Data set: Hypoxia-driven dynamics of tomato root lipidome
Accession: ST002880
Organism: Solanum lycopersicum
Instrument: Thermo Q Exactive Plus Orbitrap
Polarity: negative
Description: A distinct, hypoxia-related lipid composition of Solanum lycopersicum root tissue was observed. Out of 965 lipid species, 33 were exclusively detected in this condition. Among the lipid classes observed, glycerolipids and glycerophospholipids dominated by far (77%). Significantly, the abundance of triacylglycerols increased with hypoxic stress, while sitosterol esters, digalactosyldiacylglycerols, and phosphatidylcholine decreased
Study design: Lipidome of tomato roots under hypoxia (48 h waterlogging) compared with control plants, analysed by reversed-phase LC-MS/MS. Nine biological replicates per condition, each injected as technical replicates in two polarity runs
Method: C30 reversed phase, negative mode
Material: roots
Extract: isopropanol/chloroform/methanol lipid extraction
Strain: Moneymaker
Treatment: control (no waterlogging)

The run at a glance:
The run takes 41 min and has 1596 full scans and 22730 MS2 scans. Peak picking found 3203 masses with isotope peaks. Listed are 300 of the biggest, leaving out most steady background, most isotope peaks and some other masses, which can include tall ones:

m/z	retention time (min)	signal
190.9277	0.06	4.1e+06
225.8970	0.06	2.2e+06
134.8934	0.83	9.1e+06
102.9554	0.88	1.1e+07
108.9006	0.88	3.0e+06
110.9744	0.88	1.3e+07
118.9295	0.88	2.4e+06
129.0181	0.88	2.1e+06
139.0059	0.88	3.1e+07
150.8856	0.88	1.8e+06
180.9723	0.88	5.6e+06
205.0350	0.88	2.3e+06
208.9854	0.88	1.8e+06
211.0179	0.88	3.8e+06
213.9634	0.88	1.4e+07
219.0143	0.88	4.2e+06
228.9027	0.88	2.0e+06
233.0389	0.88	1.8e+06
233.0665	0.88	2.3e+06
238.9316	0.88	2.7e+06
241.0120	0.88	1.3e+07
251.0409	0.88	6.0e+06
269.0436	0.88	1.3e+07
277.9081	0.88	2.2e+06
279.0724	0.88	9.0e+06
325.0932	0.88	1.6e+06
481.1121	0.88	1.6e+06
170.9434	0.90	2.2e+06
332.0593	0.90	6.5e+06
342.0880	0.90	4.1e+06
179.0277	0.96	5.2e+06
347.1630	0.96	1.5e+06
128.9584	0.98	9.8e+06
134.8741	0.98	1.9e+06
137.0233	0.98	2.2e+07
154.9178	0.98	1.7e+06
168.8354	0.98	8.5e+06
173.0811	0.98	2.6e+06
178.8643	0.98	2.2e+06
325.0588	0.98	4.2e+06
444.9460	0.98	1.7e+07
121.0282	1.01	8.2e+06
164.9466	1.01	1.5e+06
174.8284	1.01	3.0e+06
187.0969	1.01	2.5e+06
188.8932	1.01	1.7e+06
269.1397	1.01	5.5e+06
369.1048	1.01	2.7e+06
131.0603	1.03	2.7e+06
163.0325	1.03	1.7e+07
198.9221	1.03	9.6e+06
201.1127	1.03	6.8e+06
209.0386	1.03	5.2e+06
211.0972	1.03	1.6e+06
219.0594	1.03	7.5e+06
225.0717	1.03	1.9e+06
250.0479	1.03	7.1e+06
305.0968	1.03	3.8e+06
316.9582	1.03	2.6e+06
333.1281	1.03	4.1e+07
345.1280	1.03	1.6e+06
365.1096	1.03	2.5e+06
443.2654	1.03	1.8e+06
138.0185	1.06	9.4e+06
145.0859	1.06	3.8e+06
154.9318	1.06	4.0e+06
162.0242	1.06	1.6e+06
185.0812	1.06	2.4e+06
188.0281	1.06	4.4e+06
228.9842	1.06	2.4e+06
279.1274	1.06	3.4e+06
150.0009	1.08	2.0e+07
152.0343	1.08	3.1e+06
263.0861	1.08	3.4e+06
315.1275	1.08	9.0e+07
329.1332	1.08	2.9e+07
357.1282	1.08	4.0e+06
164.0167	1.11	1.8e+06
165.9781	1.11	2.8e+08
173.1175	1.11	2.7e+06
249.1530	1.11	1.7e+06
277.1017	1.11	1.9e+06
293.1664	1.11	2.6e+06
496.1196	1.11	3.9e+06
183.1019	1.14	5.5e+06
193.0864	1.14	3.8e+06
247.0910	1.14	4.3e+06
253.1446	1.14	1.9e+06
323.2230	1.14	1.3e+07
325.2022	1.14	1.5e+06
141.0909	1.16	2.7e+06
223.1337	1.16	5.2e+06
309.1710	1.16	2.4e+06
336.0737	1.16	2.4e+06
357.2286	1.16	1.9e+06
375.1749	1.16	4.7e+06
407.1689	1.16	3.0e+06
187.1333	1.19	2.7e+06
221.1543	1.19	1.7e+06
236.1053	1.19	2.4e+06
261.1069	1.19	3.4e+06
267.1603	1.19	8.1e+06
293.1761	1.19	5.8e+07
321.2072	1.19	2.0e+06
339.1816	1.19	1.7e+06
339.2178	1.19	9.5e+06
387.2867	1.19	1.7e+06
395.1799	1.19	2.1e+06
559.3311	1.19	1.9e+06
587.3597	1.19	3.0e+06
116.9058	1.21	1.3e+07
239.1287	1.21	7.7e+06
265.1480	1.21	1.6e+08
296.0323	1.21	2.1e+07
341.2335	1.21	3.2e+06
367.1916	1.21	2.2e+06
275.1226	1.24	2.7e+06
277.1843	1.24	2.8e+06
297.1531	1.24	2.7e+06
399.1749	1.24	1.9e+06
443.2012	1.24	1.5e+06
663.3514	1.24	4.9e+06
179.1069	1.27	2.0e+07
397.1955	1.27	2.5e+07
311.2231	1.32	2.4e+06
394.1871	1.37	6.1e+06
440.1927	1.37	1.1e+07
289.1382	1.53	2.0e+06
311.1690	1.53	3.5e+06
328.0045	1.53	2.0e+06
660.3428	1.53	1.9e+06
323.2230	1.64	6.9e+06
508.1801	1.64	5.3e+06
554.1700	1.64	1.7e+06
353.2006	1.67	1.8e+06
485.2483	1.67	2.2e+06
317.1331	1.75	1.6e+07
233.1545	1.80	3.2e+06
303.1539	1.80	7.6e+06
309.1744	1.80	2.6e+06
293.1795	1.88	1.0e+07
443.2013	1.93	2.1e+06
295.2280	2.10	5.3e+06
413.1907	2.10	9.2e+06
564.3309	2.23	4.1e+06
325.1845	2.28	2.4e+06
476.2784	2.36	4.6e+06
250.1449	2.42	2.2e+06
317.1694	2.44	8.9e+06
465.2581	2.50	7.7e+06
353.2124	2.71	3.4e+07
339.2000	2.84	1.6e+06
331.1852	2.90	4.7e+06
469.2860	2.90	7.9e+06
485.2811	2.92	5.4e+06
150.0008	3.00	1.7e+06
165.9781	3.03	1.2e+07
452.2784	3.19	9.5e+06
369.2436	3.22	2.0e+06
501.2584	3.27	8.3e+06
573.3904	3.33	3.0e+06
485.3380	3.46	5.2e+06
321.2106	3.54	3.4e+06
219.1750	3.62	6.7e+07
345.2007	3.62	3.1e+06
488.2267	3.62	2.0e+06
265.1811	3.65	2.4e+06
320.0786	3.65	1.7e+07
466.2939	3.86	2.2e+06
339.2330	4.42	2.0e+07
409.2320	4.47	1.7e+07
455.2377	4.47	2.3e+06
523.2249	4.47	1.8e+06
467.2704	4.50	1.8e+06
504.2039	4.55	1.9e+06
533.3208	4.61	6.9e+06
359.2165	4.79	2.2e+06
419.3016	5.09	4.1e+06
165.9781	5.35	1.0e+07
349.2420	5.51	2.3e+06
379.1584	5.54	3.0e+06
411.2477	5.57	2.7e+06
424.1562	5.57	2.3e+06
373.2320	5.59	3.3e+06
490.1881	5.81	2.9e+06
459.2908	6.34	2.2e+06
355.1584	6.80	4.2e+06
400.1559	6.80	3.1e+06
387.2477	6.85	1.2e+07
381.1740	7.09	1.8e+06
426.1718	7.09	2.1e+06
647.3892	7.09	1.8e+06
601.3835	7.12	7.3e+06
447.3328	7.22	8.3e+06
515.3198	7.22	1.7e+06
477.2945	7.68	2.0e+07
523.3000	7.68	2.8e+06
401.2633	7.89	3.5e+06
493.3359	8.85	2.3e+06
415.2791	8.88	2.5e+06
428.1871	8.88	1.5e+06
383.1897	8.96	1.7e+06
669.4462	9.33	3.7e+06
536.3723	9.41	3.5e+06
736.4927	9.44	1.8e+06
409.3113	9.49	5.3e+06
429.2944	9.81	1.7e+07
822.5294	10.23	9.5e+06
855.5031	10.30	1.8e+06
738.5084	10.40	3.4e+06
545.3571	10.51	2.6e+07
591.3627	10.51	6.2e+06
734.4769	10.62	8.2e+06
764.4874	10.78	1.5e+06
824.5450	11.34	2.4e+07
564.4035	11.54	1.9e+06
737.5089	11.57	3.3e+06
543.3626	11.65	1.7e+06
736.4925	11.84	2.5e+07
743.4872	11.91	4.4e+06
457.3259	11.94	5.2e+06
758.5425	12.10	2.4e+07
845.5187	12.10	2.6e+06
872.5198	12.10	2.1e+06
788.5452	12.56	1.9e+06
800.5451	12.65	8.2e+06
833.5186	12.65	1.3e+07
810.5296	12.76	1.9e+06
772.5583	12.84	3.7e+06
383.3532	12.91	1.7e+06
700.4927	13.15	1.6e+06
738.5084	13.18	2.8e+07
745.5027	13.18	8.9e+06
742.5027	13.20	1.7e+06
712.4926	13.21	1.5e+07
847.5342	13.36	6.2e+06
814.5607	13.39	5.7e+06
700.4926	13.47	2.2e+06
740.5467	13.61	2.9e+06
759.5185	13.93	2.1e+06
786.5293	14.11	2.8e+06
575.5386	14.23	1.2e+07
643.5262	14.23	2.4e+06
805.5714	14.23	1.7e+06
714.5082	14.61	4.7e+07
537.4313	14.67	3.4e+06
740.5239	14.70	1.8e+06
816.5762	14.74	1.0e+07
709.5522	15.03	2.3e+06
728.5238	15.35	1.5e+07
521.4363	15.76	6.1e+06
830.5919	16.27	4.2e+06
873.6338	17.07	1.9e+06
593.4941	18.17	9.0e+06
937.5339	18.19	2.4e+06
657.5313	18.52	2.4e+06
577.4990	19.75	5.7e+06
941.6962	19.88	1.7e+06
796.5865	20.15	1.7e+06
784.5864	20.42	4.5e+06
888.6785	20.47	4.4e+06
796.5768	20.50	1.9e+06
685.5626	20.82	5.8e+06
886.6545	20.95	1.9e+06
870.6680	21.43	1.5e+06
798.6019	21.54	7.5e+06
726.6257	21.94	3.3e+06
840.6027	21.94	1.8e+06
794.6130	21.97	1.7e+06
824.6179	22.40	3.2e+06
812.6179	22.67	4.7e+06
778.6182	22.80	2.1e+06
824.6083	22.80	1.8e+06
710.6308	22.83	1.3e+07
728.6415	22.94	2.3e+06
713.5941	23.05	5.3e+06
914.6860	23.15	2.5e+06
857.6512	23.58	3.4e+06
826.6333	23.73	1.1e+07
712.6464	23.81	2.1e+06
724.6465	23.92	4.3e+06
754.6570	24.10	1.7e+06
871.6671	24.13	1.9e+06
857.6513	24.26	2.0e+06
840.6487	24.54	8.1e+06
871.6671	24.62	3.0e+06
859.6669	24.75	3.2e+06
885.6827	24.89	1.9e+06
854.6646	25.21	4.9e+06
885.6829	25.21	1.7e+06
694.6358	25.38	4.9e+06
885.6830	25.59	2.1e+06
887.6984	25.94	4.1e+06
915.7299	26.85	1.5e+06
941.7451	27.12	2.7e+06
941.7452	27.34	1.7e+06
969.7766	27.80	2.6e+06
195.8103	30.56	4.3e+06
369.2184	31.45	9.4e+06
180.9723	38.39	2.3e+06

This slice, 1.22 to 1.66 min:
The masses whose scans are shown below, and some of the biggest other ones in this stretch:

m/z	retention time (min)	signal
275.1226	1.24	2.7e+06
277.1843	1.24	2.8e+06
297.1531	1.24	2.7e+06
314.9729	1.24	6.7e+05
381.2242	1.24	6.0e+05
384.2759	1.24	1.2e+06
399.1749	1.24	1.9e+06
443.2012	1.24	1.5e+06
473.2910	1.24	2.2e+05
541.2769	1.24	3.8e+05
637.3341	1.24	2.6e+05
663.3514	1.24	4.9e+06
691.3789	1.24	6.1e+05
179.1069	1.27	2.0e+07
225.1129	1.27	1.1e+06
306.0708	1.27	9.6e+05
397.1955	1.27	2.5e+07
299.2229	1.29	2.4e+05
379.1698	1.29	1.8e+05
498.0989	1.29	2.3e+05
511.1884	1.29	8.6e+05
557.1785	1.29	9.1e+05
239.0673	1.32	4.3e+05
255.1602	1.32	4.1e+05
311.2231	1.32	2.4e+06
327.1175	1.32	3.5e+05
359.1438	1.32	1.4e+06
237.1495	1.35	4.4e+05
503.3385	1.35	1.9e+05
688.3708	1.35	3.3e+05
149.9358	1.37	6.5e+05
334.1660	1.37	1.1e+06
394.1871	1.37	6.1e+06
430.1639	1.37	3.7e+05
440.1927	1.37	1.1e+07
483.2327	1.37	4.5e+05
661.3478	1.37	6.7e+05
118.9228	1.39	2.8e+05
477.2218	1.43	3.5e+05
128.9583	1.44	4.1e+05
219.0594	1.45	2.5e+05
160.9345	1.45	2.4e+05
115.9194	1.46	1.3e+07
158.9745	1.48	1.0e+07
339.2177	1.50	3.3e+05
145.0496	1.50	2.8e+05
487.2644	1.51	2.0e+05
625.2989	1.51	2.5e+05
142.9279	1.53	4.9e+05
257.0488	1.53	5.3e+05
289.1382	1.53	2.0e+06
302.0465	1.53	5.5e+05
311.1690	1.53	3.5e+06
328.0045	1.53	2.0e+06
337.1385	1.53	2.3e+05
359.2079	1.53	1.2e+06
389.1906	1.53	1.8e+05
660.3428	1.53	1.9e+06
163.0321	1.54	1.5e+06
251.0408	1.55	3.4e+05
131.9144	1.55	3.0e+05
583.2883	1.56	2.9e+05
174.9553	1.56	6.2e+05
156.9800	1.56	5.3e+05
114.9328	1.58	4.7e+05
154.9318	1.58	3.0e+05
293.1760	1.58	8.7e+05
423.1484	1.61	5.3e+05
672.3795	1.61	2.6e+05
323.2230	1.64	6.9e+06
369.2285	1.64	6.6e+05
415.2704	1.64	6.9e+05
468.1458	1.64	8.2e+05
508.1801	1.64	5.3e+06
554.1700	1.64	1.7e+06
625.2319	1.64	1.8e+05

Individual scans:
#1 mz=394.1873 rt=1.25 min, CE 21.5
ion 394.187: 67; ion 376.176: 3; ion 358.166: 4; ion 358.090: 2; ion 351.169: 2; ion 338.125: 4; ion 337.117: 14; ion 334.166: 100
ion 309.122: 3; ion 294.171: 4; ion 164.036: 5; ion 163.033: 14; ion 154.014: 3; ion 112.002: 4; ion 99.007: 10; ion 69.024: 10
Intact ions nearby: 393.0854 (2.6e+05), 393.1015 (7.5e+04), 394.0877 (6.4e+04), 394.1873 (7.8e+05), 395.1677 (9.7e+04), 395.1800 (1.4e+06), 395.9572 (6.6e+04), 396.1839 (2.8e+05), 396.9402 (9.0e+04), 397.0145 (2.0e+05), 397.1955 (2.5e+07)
Best ion formula, uncertain: C20H28NO7-. Estimated probability 0.78.
Peak formulas, by exact mass: m/z 334.166 C18H24NO5- (loss of C2H4O2) | m/z 337.117 C16H19NO7-• | m/z 394.187 C20H28NO7- precursor

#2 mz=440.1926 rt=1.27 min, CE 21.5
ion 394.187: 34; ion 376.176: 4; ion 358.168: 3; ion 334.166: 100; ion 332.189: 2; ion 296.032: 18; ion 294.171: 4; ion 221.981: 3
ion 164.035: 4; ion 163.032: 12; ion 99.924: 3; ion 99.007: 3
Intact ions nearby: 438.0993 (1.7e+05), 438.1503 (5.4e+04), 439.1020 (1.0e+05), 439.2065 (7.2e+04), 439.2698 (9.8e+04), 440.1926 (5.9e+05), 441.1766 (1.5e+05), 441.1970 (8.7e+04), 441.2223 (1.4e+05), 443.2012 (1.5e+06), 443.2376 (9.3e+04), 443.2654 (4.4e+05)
Comes out with scan 1, and the two masses fit one molecule, C20H29NO7, as [M-H]- there and [M+HCOO]- here. So this ion is probably C21H30NO9-.
Peak formulas, by exact mass: m/z 334.166 C18H24NO5- | m/z 394.187 C20H28NO7- (loss of CH2O2)

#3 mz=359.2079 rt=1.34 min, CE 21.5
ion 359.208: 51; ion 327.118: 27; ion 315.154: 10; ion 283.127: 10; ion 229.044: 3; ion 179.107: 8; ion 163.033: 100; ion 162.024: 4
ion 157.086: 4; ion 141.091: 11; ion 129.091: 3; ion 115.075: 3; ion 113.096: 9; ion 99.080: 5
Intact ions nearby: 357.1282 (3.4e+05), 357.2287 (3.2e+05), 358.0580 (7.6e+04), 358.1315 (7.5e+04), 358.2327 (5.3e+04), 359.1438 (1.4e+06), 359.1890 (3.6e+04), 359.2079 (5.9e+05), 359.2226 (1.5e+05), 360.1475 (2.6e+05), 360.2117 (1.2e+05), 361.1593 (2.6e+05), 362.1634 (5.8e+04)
Best ion formula, uncertain: C18H31O7-. This scan alone may not settle the call. Much of the strong signal is not assigned to this ion. The spectrum may be mixed.

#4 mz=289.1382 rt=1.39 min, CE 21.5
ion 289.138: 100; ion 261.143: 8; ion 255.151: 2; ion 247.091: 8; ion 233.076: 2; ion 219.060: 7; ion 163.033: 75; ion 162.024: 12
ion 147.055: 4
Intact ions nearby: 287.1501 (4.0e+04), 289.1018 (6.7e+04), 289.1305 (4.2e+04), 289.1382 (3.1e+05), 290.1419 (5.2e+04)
C16H21N2OS-; most likely C16H22N2OS as [M-H]-. No structure assigned. Estimated probability 0.88.
Peak formulas, by exact mass: m/z 147.055 C8H7N2O- | m/z 163.033 C8H7N2S- | m/z 219.060 C11H11N2OS- (loss of C5H10) | m/z 247.091 C13H15N2OS- (loss of C3H6) | m/z 261.143 C15H21N2S- (loss of CO) | m/z 289.138 C16H21N2OS- precursor

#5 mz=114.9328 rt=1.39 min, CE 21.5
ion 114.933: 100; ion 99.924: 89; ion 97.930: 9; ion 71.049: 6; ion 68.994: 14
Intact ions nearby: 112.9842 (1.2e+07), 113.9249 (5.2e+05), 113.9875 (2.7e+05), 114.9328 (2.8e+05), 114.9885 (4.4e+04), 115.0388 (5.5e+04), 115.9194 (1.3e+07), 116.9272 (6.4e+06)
Likely inorganic or metal-containing ion. This scan alone may not settle the call. Estimated probability 0.78.

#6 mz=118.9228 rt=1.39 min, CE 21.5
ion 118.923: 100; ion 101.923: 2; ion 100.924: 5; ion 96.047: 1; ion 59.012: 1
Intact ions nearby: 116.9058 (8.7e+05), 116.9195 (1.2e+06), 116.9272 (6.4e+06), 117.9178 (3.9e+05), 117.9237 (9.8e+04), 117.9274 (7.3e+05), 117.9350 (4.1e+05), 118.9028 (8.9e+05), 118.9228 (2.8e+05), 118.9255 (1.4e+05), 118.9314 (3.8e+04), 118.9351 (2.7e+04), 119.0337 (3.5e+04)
Likely inorganic or metal-containing ion. Estimated probability 0.65. The spectrum may be mixed.

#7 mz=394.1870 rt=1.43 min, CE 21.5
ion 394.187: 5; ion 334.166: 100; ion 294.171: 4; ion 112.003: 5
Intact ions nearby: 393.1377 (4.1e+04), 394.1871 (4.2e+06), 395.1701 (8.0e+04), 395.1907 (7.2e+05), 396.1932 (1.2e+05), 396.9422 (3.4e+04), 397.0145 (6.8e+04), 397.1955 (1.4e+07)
Best ion formula, uncertain: C20H28NO7-. Estimated probability 0.78.
Peak formulas, by exact mass: m/z 294.171 C16H24NO4- | m/z 334.166 C18H24NO5- (loss of C2H4O2) | m/z 394.187 C20H28NO7- precursor

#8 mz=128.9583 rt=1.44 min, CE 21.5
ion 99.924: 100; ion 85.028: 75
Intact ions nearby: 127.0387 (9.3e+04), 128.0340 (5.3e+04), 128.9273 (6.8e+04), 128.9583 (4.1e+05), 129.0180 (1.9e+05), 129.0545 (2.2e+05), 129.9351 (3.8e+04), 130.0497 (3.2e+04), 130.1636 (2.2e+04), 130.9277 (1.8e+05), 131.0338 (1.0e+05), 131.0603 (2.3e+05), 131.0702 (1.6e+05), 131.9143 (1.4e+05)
Likely inorganic or metal-containing ion. This scan alone may not settle the call. Estimated probability 0.78. The spectrum may be mixed.

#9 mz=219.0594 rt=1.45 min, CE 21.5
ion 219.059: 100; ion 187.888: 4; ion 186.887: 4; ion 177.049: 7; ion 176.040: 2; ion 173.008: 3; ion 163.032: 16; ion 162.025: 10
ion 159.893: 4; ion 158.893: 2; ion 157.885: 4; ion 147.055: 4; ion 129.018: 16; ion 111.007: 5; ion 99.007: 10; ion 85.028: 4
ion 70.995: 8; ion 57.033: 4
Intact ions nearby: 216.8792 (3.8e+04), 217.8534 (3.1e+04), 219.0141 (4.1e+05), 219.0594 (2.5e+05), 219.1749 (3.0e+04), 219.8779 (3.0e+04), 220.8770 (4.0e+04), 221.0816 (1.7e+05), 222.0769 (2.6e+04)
Losses from the precursor: C2H2O to 177.049. The spectrum may be mixed.

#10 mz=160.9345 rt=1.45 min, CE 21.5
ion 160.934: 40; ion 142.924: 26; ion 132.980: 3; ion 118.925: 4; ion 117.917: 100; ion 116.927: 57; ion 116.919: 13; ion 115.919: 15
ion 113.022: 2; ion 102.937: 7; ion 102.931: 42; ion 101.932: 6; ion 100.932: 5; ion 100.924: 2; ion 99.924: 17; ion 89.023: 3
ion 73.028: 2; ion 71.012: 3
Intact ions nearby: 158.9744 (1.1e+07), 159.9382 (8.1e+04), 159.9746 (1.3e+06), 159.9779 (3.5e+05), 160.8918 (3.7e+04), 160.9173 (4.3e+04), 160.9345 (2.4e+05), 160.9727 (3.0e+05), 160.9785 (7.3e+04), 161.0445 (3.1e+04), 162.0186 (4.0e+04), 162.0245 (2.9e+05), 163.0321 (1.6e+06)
Likely inorganic or metal-containing ion. Estimated probability 0.80. The spectrum may be mixed.

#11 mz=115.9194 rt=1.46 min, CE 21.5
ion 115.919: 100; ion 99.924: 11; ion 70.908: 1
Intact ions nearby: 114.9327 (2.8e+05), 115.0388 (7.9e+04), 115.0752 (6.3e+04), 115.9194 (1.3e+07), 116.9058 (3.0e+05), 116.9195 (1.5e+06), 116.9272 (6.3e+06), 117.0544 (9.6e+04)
Likely inorganic or metal-containing ion. This scan alone may not settle the call. Estimated probability 0.78.

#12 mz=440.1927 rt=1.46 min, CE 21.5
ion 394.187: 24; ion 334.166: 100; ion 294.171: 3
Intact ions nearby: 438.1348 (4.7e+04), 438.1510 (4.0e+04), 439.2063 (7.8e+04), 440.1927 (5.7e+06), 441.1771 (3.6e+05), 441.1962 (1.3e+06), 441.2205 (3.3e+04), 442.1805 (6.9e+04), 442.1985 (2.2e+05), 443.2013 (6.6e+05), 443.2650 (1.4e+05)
This mass peaks at the same time as that of scan 1, and the two masses fit one molecule, C20H29NO7, as [M-H]- there and [M+HCOO]- here. So this ion is probably C21H30NO9-.
Peak formulas, by exact mass: m/z 334.166 C18H24NO5- | m/z 394.187 C20H28NO7- (loss of CH2O2)

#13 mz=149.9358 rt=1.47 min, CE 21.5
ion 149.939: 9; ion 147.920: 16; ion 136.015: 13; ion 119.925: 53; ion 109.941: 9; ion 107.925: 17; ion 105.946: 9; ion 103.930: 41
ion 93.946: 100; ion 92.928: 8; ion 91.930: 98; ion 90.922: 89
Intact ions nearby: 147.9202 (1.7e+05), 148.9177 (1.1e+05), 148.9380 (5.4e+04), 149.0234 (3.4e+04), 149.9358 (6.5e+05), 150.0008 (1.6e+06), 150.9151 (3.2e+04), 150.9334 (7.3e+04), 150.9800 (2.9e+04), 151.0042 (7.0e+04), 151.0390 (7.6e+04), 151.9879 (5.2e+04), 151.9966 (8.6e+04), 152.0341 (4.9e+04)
Likely inorganic or metal-containing ion. Estimated probability 0.80. The spectrum may be mixed.

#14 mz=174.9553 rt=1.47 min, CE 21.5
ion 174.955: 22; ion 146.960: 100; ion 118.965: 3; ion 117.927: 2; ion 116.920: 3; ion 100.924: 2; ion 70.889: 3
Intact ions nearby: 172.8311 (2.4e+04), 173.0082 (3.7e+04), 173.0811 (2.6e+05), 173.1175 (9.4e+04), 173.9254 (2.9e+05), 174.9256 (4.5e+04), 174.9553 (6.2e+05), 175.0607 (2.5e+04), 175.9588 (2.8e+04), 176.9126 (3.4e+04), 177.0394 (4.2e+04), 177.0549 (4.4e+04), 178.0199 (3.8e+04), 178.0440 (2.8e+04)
Likely inorganic or metal-containing ion. Estimated probability 0.80.

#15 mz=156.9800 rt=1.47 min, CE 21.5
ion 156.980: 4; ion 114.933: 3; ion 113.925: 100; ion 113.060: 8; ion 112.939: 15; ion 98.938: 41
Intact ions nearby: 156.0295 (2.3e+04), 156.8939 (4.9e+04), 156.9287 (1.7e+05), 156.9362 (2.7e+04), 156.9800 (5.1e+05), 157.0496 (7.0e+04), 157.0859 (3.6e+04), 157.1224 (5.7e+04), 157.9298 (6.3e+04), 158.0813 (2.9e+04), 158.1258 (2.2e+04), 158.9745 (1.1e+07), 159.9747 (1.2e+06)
Likely inorganic or metal-containing ion. Estimated probability 0.80.

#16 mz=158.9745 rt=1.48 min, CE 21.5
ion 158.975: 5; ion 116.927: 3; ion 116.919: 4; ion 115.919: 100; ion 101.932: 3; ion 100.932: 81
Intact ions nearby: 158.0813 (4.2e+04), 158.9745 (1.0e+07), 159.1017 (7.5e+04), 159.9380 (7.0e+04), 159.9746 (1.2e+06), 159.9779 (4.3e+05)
Likely inorganic or metal-containing ion. Estimated probability 0.80.

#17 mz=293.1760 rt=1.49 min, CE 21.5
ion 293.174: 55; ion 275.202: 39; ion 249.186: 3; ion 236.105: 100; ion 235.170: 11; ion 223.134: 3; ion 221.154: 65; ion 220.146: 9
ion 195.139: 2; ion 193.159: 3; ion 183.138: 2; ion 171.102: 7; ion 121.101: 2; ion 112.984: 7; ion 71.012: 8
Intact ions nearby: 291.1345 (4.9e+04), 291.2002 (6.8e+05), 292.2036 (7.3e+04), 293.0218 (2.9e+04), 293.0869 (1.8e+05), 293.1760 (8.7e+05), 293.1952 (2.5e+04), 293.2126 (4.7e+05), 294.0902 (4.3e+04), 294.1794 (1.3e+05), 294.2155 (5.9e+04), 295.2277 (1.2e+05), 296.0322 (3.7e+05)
C17H25O4-; most likely C17H26O4 as [M-H]-. No structure assigned. Estimated probability 0.71.
Peak formulas, by exact mass: m/z 171.102 C9H15O3- | m/z 221.154 C14H21O2- (loss of C3H4O2) | m/z 235.170 C15H23O2- (loss of C2H2O2) | m/z 236.105 C13H16O4-• | m/z 293.174 C17H25O4- precursor

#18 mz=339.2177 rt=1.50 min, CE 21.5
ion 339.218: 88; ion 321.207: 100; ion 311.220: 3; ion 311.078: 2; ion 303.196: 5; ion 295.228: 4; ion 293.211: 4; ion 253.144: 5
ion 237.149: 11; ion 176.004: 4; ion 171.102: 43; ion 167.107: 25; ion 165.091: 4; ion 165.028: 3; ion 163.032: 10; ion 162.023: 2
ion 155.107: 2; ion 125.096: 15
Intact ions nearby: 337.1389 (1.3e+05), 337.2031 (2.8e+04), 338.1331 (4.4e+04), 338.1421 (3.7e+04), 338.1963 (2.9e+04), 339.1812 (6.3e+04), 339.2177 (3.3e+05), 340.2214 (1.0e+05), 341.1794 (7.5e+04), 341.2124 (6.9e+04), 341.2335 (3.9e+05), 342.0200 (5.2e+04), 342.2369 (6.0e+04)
Composition C19H31O5-; not identified further. Estimated probability 1.00.
Peak formulas, by exact mass: m/z 167.107 C10H15O2- | m/z 171.102 C9H15O3- | m/z 237.149 C14H21O3- | m/z 253.144 C14H21O4- (loss of C5H10O) | m/z 303.196 C19H27O3- (loss of 2 H2O) | m/z 321.207 C19H29O4- (loss of H2O) | m/z 339.218 C19H31O5- precursor

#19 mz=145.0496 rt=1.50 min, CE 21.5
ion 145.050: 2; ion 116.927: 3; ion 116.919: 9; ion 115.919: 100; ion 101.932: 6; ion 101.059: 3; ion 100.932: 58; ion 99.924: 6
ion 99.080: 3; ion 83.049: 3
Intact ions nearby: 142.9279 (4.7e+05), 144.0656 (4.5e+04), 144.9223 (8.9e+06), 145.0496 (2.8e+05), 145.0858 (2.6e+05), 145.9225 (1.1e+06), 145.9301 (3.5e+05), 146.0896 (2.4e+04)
Likely inorganic or metal-containing ion. Estimated probability 0.80. The spectrum may be mixed.

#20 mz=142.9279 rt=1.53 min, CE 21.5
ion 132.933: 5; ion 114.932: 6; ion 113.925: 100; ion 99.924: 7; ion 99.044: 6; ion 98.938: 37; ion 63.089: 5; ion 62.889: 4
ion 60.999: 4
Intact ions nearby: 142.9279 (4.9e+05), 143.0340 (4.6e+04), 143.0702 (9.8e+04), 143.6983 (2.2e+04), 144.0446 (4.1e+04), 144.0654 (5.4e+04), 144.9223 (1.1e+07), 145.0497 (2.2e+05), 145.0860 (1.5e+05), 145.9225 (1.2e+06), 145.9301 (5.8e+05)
Likely inorganic or metal-containing ion. Estimated probability 0.80.

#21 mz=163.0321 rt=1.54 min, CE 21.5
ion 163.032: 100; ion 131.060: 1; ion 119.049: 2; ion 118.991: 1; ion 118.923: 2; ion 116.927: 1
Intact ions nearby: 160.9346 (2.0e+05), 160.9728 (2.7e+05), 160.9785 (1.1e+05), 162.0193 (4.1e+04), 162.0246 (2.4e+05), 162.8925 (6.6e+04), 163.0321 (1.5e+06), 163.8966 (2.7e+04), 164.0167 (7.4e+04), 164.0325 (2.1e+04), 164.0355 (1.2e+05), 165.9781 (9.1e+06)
Likely inorganic or metal-containing ion. This scan alone may not settle the call. Estimated probability 0.78.

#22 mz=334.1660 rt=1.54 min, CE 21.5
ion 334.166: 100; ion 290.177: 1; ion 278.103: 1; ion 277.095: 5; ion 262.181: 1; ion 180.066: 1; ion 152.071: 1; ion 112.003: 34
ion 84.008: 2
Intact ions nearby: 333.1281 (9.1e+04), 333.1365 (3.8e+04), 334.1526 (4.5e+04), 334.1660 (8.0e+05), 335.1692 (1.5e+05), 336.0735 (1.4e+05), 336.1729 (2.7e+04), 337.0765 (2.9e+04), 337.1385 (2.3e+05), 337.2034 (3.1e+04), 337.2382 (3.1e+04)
This mass peaks at the same time as that of scan 1, which has this ion among its fragments, so it may be a piece broken off in the ion source. Going by this scan only: Best ion formula, uncertain: C18H24NO5-.

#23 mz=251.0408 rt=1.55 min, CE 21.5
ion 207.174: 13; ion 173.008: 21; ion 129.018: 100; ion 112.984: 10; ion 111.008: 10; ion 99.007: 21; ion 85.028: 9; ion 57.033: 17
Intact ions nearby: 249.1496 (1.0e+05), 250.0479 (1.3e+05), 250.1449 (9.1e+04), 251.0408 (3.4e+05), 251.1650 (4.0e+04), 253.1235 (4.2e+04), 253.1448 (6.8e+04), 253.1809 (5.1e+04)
Composition C8H11O9-; not identified further.

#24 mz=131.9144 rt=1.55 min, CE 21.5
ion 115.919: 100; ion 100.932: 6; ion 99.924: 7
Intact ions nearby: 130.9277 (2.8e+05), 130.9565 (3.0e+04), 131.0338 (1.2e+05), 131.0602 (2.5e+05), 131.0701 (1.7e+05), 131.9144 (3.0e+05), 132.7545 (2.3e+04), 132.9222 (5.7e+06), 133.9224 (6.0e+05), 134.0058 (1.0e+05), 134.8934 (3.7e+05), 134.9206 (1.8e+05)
Likely inorganic or metal-containing ion. This scan alone may not settle the call. Estimated probability 0.78.

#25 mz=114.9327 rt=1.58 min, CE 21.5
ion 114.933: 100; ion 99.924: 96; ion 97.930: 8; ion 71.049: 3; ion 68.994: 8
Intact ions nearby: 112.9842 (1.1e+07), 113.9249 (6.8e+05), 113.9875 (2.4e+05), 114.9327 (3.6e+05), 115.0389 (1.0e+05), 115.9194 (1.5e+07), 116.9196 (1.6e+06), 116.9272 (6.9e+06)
Likely inorganic or metal-containing ion. This scan alone may not settle the call. Estimated probability 0.78.

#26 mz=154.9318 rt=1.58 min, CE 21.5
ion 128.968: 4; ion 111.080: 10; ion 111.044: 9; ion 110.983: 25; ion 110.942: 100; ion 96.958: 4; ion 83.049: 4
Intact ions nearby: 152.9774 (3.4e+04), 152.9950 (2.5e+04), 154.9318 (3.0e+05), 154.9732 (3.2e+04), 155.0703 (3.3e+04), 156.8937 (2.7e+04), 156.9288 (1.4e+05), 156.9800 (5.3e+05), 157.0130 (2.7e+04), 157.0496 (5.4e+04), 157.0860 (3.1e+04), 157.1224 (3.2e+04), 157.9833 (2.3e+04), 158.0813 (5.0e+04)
Likely inorganic or metal-containing ion. Estimated probability 0.80.

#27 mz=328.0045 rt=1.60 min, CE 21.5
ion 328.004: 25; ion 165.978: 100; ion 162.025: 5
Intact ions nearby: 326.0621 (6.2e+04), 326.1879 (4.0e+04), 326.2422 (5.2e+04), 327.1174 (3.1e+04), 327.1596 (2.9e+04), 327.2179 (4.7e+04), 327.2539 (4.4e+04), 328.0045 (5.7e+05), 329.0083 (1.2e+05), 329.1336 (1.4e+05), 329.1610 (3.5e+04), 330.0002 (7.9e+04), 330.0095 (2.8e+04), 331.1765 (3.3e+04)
Likely inorganic or metal-containing ion. Estimated probability 0.65.

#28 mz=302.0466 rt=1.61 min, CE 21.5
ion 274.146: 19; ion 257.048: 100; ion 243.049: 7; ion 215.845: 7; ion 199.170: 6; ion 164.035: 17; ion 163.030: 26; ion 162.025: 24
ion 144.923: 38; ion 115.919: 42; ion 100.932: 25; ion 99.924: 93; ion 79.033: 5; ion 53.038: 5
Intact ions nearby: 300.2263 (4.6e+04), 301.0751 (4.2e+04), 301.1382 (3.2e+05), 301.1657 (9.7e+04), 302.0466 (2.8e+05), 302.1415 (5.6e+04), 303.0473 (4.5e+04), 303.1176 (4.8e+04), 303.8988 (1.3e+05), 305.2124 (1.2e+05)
Likely inorganic or metal-containing ion. Estimated probability 0.80.

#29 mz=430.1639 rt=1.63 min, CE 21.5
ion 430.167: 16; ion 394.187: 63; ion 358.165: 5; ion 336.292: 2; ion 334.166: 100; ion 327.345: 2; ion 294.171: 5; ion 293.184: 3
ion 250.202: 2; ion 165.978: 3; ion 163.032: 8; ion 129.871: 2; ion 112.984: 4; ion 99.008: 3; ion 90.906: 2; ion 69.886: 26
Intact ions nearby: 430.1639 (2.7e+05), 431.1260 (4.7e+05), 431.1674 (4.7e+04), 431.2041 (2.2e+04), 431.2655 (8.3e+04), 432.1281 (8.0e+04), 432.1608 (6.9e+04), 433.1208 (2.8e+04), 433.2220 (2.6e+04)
This mass peaks at the same time as that of scan 1, and together they fit one molecule, C20H29NO7, as [M-H]- there and [M+Cl]- here. The ion is then C20H29ClNO7-.
Peak formulas, by exact mass: m/z 163.032 C10H8Cl- | m/z 294.171 C16H24NO4- | m/z 334.166 C18H24NO5- (loss of C2H5ClO2) | m/z 358.165 C20H24NO5- | m/z 394.187 C20H28NO7- (loss of HCl) | m/z 430.167 C20H29ClNO7- precursor

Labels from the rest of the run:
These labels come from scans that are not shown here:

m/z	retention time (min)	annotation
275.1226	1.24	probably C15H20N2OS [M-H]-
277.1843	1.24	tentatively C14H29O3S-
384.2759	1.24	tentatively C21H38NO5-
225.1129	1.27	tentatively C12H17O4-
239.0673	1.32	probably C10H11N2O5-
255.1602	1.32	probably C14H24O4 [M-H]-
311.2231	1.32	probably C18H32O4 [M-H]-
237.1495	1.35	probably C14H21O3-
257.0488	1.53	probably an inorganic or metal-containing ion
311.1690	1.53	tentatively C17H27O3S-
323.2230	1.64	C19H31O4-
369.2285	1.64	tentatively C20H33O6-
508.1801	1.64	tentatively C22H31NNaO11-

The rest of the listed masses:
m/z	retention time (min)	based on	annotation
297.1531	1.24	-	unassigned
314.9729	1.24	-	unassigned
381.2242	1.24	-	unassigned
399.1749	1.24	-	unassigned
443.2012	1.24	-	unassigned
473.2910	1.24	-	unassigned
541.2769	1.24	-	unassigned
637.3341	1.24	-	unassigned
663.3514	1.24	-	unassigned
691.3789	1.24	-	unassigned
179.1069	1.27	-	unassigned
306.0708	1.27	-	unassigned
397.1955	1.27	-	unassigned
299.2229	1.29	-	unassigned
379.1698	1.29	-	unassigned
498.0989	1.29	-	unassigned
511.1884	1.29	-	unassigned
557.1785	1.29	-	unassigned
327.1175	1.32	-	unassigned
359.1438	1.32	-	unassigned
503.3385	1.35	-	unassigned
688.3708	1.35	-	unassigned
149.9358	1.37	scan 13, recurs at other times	probably an inorganic or metal-containing ion (perhaps background, or a peak's tail)
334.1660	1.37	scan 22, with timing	C18H24NO5-, probably an in-source fragment of the molecule that gives 440.1927 (C20H29NO7)
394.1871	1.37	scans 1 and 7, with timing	probably [M-H]- of the molecule that gives 440.1927 (C20H29NO7)
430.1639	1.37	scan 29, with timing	probably [M+Cl]- of the molecule that gives 440.1927 (C20H29NO7)
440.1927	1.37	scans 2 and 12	C21H30NO9-, which with 394.1871, 430.1639 and 334.1660 fits [M+HCOO]- of C20H29NO7
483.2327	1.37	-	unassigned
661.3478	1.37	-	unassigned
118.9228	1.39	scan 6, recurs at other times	probably an inorganic or metal-containing ion (perhaps background, or a peak's tail)
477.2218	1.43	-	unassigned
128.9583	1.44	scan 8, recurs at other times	probably an inorganic or metal-containing ion (perhaps background, or a peak's tail)
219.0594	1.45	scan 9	unassigned
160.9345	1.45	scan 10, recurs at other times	probably an inorganic or metal-containing ion (perhaps background, or a peak's tail)
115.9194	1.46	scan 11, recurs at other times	probably an inorganic or metal-containing ion (perhaps background, or a peak's tail)
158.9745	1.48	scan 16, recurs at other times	probably an inorganic or metal-containing ion (perhaps background, or a peak's tail)
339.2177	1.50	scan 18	C19H31O5-
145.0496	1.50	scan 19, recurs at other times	probably an inorganic or metal-containing ion (perhaps background, or a peak's tail)
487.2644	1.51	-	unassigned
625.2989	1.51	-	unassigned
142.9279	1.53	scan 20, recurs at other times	probably an inorganic or metal-containing ion (perhaps background, or a peak's tail)
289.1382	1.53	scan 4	probably C16H22N2OS [M-H]-
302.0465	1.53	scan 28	probably an inorganic or metal-containing ion
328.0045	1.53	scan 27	probably an inorganic or metal-containing ion
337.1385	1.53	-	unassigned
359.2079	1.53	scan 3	tentatively C18H31O7- (the spectrum may be mixed)
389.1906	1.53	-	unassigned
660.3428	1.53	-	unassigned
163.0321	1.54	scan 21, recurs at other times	probably an inorganic or metal-containing ion (perhaps background, or a peak's tail)
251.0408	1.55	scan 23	probably C8H11O9-
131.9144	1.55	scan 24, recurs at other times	probably an inorganic or metal-containing ion (perhaps background, or a peak's tail)
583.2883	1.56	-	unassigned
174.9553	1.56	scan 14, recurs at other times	probably an inorganic or metal-containing ion (perhaps background, or a peak's tail)
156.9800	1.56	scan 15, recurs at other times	probably an inorganic or metal-containing ion (perhaps background, or a peak's tail)
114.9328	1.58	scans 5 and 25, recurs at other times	probably an inorganic or metal-containing ion (perhaps background, or a peak's tail)
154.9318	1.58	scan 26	probably an inorganic or metal-containing ion
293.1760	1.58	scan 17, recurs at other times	probably C17H26O4 [M-H]- (perhaps background, or a peak's tail)
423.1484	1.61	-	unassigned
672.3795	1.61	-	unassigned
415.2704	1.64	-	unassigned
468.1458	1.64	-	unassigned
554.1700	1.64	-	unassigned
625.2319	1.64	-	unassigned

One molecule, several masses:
- At 1.37 min, 4 masses probably come from one molecule, C20H29NO7: 440.1927 [M+HCOO]-, 394.1871 [M-H]-, 430.1639 [M+Cl]- and 334.1660 fragment.